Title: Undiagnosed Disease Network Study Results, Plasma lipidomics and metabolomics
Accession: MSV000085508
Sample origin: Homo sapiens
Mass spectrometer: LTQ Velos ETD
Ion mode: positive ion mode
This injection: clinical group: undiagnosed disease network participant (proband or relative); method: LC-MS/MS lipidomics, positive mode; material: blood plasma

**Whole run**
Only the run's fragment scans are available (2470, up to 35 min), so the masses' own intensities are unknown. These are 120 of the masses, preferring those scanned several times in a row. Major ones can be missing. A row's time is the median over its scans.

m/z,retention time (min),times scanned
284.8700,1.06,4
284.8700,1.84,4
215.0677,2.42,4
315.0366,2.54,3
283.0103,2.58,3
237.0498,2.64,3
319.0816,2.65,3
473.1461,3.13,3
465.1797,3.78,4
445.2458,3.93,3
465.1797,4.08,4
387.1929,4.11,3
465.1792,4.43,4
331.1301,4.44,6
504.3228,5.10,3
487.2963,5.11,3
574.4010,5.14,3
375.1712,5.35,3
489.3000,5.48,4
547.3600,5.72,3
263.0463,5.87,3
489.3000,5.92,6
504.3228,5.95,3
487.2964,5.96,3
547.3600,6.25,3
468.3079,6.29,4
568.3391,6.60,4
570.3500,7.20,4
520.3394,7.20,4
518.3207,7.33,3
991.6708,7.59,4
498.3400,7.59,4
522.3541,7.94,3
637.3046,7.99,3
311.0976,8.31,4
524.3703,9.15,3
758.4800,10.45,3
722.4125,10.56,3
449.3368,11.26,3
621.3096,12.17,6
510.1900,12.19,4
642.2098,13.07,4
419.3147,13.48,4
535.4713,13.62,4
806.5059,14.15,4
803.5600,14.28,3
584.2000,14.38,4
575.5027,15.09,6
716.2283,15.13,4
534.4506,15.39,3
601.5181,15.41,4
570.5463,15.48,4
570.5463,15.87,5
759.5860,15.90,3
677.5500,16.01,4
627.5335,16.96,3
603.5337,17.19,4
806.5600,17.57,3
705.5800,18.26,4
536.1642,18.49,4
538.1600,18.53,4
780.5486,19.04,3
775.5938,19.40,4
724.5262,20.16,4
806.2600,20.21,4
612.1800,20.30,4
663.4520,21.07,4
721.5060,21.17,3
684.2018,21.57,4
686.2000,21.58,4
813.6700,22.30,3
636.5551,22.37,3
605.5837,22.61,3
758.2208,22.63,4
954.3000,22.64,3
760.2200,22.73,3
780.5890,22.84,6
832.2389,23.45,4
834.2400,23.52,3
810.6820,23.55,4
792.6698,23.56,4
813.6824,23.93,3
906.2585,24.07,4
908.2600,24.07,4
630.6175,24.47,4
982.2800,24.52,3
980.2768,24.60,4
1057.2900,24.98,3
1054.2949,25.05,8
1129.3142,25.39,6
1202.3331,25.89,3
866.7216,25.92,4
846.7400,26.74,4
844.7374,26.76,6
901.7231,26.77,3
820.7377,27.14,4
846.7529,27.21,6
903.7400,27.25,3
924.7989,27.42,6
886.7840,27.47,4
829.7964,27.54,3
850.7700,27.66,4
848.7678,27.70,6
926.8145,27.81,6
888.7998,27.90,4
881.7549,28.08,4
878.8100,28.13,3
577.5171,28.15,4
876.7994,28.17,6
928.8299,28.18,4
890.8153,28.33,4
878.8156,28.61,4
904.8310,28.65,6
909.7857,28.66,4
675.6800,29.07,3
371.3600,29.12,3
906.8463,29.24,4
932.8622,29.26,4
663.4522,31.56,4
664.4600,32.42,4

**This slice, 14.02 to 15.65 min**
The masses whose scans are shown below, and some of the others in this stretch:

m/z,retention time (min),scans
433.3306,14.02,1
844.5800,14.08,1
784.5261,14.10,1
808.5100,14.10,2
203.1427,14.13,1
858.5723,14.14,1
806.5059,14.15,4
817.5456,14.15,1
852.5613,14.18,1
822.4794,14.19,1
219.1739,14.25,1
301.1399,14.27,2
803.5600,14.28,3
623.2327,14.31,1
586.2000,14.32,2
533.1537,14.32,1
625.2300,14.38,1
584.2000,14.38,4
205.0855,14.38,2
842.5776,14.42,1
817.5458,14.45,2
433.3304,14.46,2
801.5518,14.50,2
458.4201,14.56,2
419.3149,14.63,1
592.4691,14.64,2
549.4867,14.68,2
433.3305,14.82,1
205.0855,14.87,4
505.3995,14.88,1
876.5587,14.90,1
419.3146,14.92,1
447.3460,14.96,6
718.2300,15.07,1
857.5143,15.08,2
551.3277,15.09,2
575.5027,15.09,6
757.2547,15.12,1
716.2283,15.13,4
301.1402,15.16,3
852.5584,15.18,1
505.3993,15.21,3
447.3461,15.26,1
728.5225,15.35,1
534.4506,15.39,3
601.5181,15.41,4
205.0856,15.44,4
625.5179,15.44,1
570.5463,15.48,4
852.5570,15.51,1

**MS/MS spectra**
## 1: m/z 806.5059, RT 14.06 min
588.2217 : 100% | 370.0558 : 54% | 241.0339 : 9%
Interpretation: Best ion formula, uncertain: C48H69N3NaO6+. A better scan would help confirm this.

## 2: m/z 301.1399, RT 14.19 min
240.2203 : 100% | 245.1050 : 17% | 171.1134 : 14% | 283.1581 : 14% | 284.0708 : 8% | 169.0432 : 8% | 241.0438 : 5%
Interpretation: Best ion formula, uncertain: C16H22NaO4+. A better scan would help confirm this.

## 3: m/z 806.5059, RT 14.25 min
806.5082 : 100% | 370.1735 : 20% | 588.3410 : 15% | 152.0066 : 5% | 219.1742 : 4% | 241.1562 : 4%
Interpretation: [M+Na]+ of C48H69N3O6; a weak lead is CC(C)Cc1cc(Cn2c(=O)n(Cc3cc(CC(C)C)c(O)c(C(C)(C)C)c3)c(=O)n(Cc3cc(CC(C)C)c(O)c(C(C)(C)C)c3)c2=O)cc(C(C)(C)C)c1O or something close to it.
Assigned peaks:
- 152.0066 = C3H3N3NaO3+
- 219.1742 = C15H23O+
- 241.1562 = C15H22NaO+
- 370.1735 = C18H25N3NaO4+
- 806.5082 = C48H69N3NaO6+ (precursor)

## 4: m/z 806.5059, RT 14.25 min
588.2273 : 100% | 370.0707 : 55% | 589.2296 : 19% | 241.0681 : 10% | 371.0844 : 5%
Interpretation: Best ion formula, uncertain: C48H69N3NaO6+. A better scan would help confirm this. Some main peaks are unassigned, so the spectrum may be mixed.

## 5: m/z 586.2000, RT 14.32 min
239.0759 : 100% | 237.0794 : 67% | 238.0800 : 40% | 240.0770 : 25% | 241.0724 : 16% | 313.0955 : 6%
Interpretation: Candidate ion formulas, none certain: C22H37ClN3O13+, score 0.11. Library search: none.

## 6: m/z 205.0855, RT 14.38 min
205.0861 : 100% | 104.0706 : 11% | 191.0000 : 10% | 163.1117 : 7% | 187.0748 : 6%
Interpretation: Best ion formula, uncertain: C12H13O3+.

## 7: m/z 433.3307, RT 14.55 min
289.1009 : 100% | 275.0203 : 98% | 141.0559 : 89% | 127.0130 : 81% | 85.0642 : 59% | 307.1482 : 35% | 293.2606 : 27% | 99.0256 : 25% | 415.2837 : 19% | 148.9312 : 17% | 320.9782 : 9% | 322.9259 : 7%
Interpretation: Best ion formula, uncertain: C27H45O4+. A better scan would help confirm this. Some main peaks are unassigned, so the spectrum may be mixed.

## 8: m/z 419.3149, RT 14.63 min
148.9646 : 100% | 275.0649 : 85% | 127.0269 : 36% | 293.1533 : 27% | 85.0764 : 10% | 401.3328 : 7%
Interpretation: Best ion formula, uncertain: C26H43O4+. A better scan would help confirm this. Some main peaks are unassigned, so the spectrum may be mixed.

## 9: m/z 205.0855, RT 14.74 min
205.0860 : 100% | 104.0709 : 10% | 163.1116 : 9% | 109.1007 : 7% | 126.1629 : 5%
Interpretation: Best ion formula, uncertain: C12H13O3+.

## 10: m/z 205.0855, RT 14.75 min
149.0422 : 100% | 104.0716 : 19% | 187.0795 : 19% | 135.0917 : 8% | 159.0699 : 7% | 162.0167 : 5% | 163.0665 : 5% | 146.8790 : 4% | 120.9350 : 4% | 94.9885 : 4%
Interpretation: Best ion formula, uncertain: C12H13O3+. A better scan would help confirm this. Some main peaks are unassigned, so the spectrum may be mixed.

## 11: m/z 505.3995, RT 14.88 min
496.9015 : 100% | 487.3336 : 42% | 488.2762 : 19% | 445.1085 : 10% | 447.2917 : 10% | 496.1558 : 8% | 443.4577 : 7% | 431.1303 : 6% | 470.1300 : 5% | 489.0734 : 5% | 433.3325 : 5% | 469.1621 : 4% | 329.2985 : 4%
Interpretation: Best ion formula, uncertain: C30H53N2O4+. A better scan would help confirm this. Some main peaks are unassigned, so the spectrum may be mixed.

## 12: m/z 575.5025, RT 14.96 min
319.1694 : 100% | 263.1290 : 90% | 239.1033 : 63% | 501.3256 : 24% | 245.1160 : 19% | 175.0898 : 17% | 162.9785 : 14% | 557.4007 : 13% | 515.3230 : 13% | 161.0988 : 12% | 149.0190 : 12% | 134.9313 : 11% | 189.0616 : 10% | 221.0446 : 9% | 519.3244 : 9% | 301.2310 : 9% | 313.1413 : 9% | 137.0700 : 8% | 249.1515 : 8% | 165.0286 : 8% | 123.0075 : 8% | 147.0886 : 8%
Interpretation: The ion is C37H67O4+. A better scan would help confirm this. Some main peaks are unassigned, so the spectrum may be mixed.

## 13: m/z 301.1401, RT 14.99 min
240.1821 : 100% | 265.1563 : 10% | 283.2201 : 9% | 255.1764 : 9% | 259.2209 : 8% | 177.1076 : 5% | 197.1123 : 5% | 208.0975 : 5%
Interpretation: The ion is C16H22NaO4+. This ion alone may not settle the call.

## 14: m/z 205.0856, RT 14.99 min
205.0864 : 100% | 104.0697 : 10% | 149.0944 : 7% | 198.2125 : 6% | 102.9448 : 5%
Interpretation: Best ion formula, uncertain: C12H13O3+. A better scan would help confirm this.

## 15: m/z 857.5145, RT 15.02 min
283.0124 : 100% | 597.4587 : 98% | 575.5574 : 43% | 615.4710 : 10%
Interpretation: Likely formula C43H79O13P ([M+Na]+, ion C43H79NaO13P+). A better scan would help confirm this.
Assigned peaks:
- 597.4587 = C31H65O10+
- 615.4710 = C33H69NaO6P+

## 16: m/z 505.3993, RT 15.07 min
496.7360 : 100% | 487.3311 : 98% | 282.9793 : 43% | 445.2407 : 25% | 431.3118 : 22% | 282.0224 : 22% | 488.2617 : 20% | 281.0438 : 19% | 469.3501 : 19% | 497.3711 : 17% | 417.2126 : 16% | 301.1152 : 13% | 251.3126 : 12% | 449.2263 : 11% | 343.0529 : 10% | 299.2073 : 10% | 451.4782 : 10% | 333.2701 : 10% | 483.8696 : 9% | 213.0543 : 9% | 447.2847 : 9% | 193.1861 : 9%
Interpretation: Best ion formula, uncertain: C30H53N2O4+. A better scan would help confirm this. Some main peaks are unassigned, so the spectrum may be mixed.

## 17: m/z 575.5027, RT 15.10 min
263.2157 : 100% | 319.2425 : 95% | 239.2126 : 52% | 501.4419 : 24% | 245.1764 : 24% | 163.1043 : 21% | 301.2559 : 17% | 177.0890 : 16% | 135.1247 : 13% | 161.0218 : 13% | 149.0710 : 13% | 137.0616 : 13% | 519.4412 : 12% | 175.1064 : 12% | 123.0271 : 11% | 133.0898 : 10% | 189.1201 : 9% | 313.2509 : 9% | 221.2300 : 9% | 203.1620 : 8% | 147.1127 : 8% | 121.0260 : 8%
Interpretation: Best ion formula, uncertain: C37H67O4+. A better scan would help confirm this. Some main peaks are unassigned, so the spectrum may be mixed.

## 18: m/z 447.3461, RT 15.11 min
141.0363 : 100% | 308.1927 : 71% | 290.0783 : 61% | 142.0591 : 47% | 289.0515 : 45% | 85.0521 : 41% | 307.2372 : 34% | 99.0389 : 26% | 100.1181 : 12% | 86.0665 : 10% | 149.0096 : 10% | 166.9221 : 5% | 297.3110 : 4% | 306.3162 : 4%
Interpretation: Best ion formula, uncertain: C28H47O4+. A better scan would help confirm this. Some main peaks are unassigned, so the spectrum may be mixed.

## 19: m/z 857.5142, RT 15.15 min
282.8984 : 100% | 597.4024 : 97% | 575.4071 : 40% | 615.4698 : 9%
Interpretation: The ion is C43H79NaO13P+. A better scan would help confirm this.

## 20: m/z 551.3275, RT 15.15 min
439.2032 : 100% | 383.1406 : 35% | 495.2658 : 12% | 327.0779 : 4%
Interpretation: Tentatively bis(2,4-ditert-butylphenyl) phenyl phosphate, CC(C)(C)c1ccc(OP(=O)(Oc2ccccc2)Oc2ccc(C(C)(C)C)cc2C(C)(C)C)c(C(C)(C)C)c1 (C34H47O4P, [M+H]+).
Assigned peaks:
- 327.0779 = C18H16O4P+
- 383.1406 = C22H24O4P+
- 439.2032 = C26H32O4P+
- 495.2658 = C30H40O4P+ loss of C4H8
Structure candidates for C34H47O4P [M+H]+, most likely first:
- bis(2,4-ditert-butylphenyl) phenyl phosphate, CC(C)(C)c1ccc(OP(=O)(Oc2ccccc2)Oc2ccc(C(C)(C)C)cc2C(C)(C)C)c(C(C)(C)C)c1 55%
- not listed 45%

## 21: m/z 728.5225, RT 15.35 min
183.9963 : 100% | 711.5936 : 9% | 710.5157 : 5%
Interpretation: Best ion formula, uncertain: C40H75NO8P+. A better scan would help confirm this.

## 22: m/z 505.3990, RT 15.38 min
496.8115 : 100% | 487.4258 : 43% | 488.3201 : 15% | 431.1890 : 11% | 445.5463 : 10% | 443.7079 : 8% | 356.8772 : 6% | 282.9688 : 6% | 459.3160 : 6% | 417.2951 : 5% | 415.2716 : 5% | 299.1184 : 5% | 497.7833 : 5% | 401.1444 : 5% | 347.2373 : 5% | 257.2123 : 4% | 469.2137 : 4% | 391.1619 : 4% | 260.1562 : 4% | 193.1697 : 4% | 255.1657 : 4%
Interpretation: Best ion formula, uncertain: C30H53N2O4+. A better scan would help confirm this. Some main peaks are unassigned, so the spectrum may be mixed.

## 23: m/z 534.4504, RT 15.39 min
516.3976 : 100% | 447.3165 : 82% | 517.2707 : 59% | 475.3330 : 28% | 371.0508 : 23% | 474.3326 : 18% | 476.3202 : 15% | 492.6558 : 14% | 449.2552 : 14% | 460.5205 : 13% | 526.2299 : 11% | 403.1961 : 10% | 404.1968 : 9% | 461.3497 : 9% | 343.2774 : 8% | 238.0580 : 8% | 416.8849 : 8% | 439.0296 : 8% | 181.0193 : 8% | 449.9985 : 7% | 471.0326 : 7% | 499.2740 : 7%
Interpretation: Best ion formula, uncertain: C33H60NO4+. A better scan would help confirm this. Some main peaks are unassigned, so the spectrum may be mixed.

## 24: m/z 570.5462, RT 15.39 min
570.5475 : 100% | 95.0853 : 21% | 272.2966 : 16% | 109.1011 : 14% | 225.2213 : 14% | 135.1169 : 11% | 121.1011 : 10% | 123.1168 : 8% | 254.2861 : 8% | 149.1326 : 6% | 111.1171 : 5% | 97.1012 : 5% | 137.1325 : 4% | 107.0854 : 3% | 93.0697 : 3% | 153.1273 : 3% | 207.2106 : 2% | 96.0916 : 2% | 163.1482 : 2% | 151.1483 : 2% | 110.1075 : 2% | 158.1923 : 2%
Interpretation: Small ions: 163.1482 C12H19+, 153.1273 C10H17O+, 151.1483 C11H19+, 149.1326 C11H17+, 137.1325 C10H17+, 135.1169 C10H15+, 123.1168 C9H15+, 121.1011 C9H13+, 111.1171 C8H15+, 109.1011 C8H13+, 107.0854 C8H11+, 97.1012 C7H13+, 95.0853 C7H11+, 93.0697 C7H9+. No confident formula. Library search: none.

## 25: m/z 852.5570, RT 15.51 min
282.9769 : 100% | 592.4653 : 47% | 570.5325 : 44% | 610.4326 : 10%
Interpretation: Best ion formula, uncertain: C43H83NO13P+. This ion alone may not settle the call.

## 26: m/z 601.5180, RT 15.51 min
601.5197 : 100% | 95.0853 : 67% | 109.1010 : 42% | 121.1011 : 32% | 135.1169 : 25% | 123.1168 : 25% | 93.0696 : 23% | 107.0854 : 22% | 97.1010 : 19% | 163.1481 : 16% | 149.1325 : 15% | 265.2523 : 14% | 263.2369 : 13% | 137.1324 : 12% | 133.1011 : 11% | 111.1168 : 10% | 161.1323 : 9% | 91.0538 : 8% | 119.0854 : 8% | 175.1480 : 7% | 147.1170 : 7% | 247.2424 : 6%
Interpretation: Likely formula C39H70O5 ([M+H-H2O]+, ion C39H69O4+).
Assigned peaks:
- 91.0538 = C7H7+
- 93.0696 = C7H9+
- 95.0853 = C7H11+
- 97.1010 = C7H13+
- 107.0854 = C8H11+
- 109.1010 = C8H13+
- 111.1168 = C8H15+
- 119.0854 = C9H11+
- 121.1011 = C9H13+
- 123.1168 = C9H15+
- 133.1011 = C10H13+
- 135.1169 = C10H15+
- 137.1324 = C10H17+
- 147.1170 = C11H15+
- 149.1325 = C11H17+
- 161.1323 = C12H17+
- 163.1481 = C12H19+
- 175.1480 = C13H19+
- 247.2424 = C18H31+
- 263.2369 = C18H31O+
- 265.2523 = C18H33O+
- 601.5197 = C39H69O4+ (precursor)

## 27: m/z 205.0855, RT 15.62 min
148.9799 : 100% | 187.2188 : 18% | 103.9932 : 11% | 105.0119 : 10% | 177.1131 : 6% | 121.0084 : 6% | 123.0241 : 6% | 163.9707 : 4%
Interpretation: Best ion formula, uncertain: C12H13O3+. A better scan would help confirm this. Some main peaks are unassigned, so the spectrum may be mixed.

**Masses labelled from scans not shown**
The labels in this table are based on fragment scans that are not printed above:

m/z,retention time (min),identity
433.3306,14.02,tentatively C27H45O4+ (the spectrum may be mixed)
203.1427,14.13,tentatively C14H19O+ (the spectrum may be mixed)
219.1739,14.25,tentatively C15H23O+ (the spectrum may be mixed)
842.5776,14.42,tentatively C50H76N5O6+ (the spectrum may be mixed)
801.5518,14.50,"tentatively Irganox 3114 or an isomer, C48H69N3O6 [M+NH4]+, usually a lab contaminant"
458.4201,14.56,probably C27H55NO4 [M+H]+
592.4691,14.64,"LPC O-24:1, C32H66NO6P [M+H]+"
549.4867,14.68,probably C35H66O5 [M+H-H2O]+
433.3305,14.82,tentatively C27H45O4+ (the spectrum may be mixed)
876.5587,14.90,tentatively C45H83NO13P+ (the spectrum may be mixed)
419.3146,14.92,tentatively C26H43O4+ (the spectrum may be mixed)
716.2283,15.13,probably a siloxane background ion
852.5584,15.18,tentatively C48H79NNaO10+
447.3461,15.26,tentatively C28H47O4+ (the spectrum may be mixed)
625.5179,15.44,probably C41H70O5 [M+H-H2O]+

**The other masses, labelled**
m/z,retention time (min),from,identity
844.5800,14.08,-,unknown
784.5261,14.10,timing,"probably [M+H]+ of the molecule that gives 806.5059 (C48H69N3O6), usually a lab contaminant"
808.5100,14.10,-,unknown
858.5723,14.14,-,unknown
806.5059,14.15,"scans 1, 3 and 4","tentatively CC(C)Cc1cc(Cn2c(=O)n(Cc3cc(CC(C)C)c(O)c(C(C)(C)C)c3)c(=O)n(Cc3cc(CC(C)C)c(O)c(C(C)(C)C)c3)c2=O)cc(C(C)(C)C)c1O or an isomer, C48H69N3O6 [M+Na]+, usually a lab contaminant"
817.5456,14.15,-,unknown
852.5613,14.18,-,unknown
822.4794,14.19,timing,"probably [M+K]+ of the molecule that gives 806.5059 (C48H69N3O6), usually a lab contaminant"
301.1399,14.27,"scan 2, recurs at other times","tentatively C16H22NaO4+ (perhaps background, or a peak's tail)"
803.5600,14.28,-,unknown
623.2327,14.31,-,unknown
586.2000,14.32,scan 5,unknown
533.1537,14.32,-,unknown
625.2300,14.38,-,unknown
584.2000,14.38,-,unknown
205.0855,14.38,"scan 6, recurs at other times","tentatively C12H13O3+ (perhaps background, or a peak's tail)"
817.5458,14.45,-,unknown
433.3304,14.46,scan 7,tentatively C27H45O4+ (the spectrum may be mixed)
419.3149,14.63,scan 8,tentatively C26H43O4+ (the spectrum may be mixed)
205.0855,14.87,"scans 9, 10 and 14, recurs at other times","tentatively C12H13O3+ (perhaps background, or a peak's tail)"
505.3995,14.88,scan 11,tentatively C30H53N2O4+ (the spectrum may be mixed)
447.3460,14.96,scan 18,tentatively C28H47O4+ (the spectrum may be mixed)
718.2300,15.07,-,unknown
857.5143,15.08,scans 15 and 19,probably C43H79O13P [M+Na]+
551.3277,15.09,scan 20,"tentatively bis(2,4-ditert-butylphenyl) phenyl phosphate, C34H47O4P [M+H]+, usually a lab contaminant"
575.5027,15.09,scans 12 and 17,probably C37H67O4+ (the spectrum may be mixed)
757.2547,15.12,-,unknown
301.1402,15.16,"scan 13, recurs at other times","probably C16H22NaO4+ (perhaps background, or a peak's tail)"
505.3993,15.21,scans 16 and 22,tentatively C30H53N2O4+ (the spectrum may be mixed)
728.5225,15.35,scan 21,tentatively C40H75NO8P+
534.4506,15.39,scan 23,tentatively C33H60NO4+ (the spectrum may be mixed)
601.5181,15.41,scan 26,probably C39H70O5 [M+H-H2O]+
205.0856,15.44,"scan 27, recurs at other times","tentatively C12H13O3+ (the spectrum may be mixed) (perhaps background, or a peak's tail)"
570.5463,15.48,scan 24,unknown
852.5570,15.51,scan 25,tentatively C43H83NO13P+

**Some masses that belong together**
- At 14.15 min, 3 masses probably come from one molecule, tentatively CC(C)Cc1cc(Cn2c(=O)n(Cc3cc(CC(C)C)c(O)c(C(C)(C)C)c3)c(=O)n(Cc3cc(CC(C)C)c(O)c(C(C)(C)C)c3)c2=O)cc(C(C)(C)C)c1O or an isomer (C48H69N3O6), usually a lab contaminant: 806.5059 [M+Na]+, 784.5261 [M+H]+ and 822.4794 [M+K]+.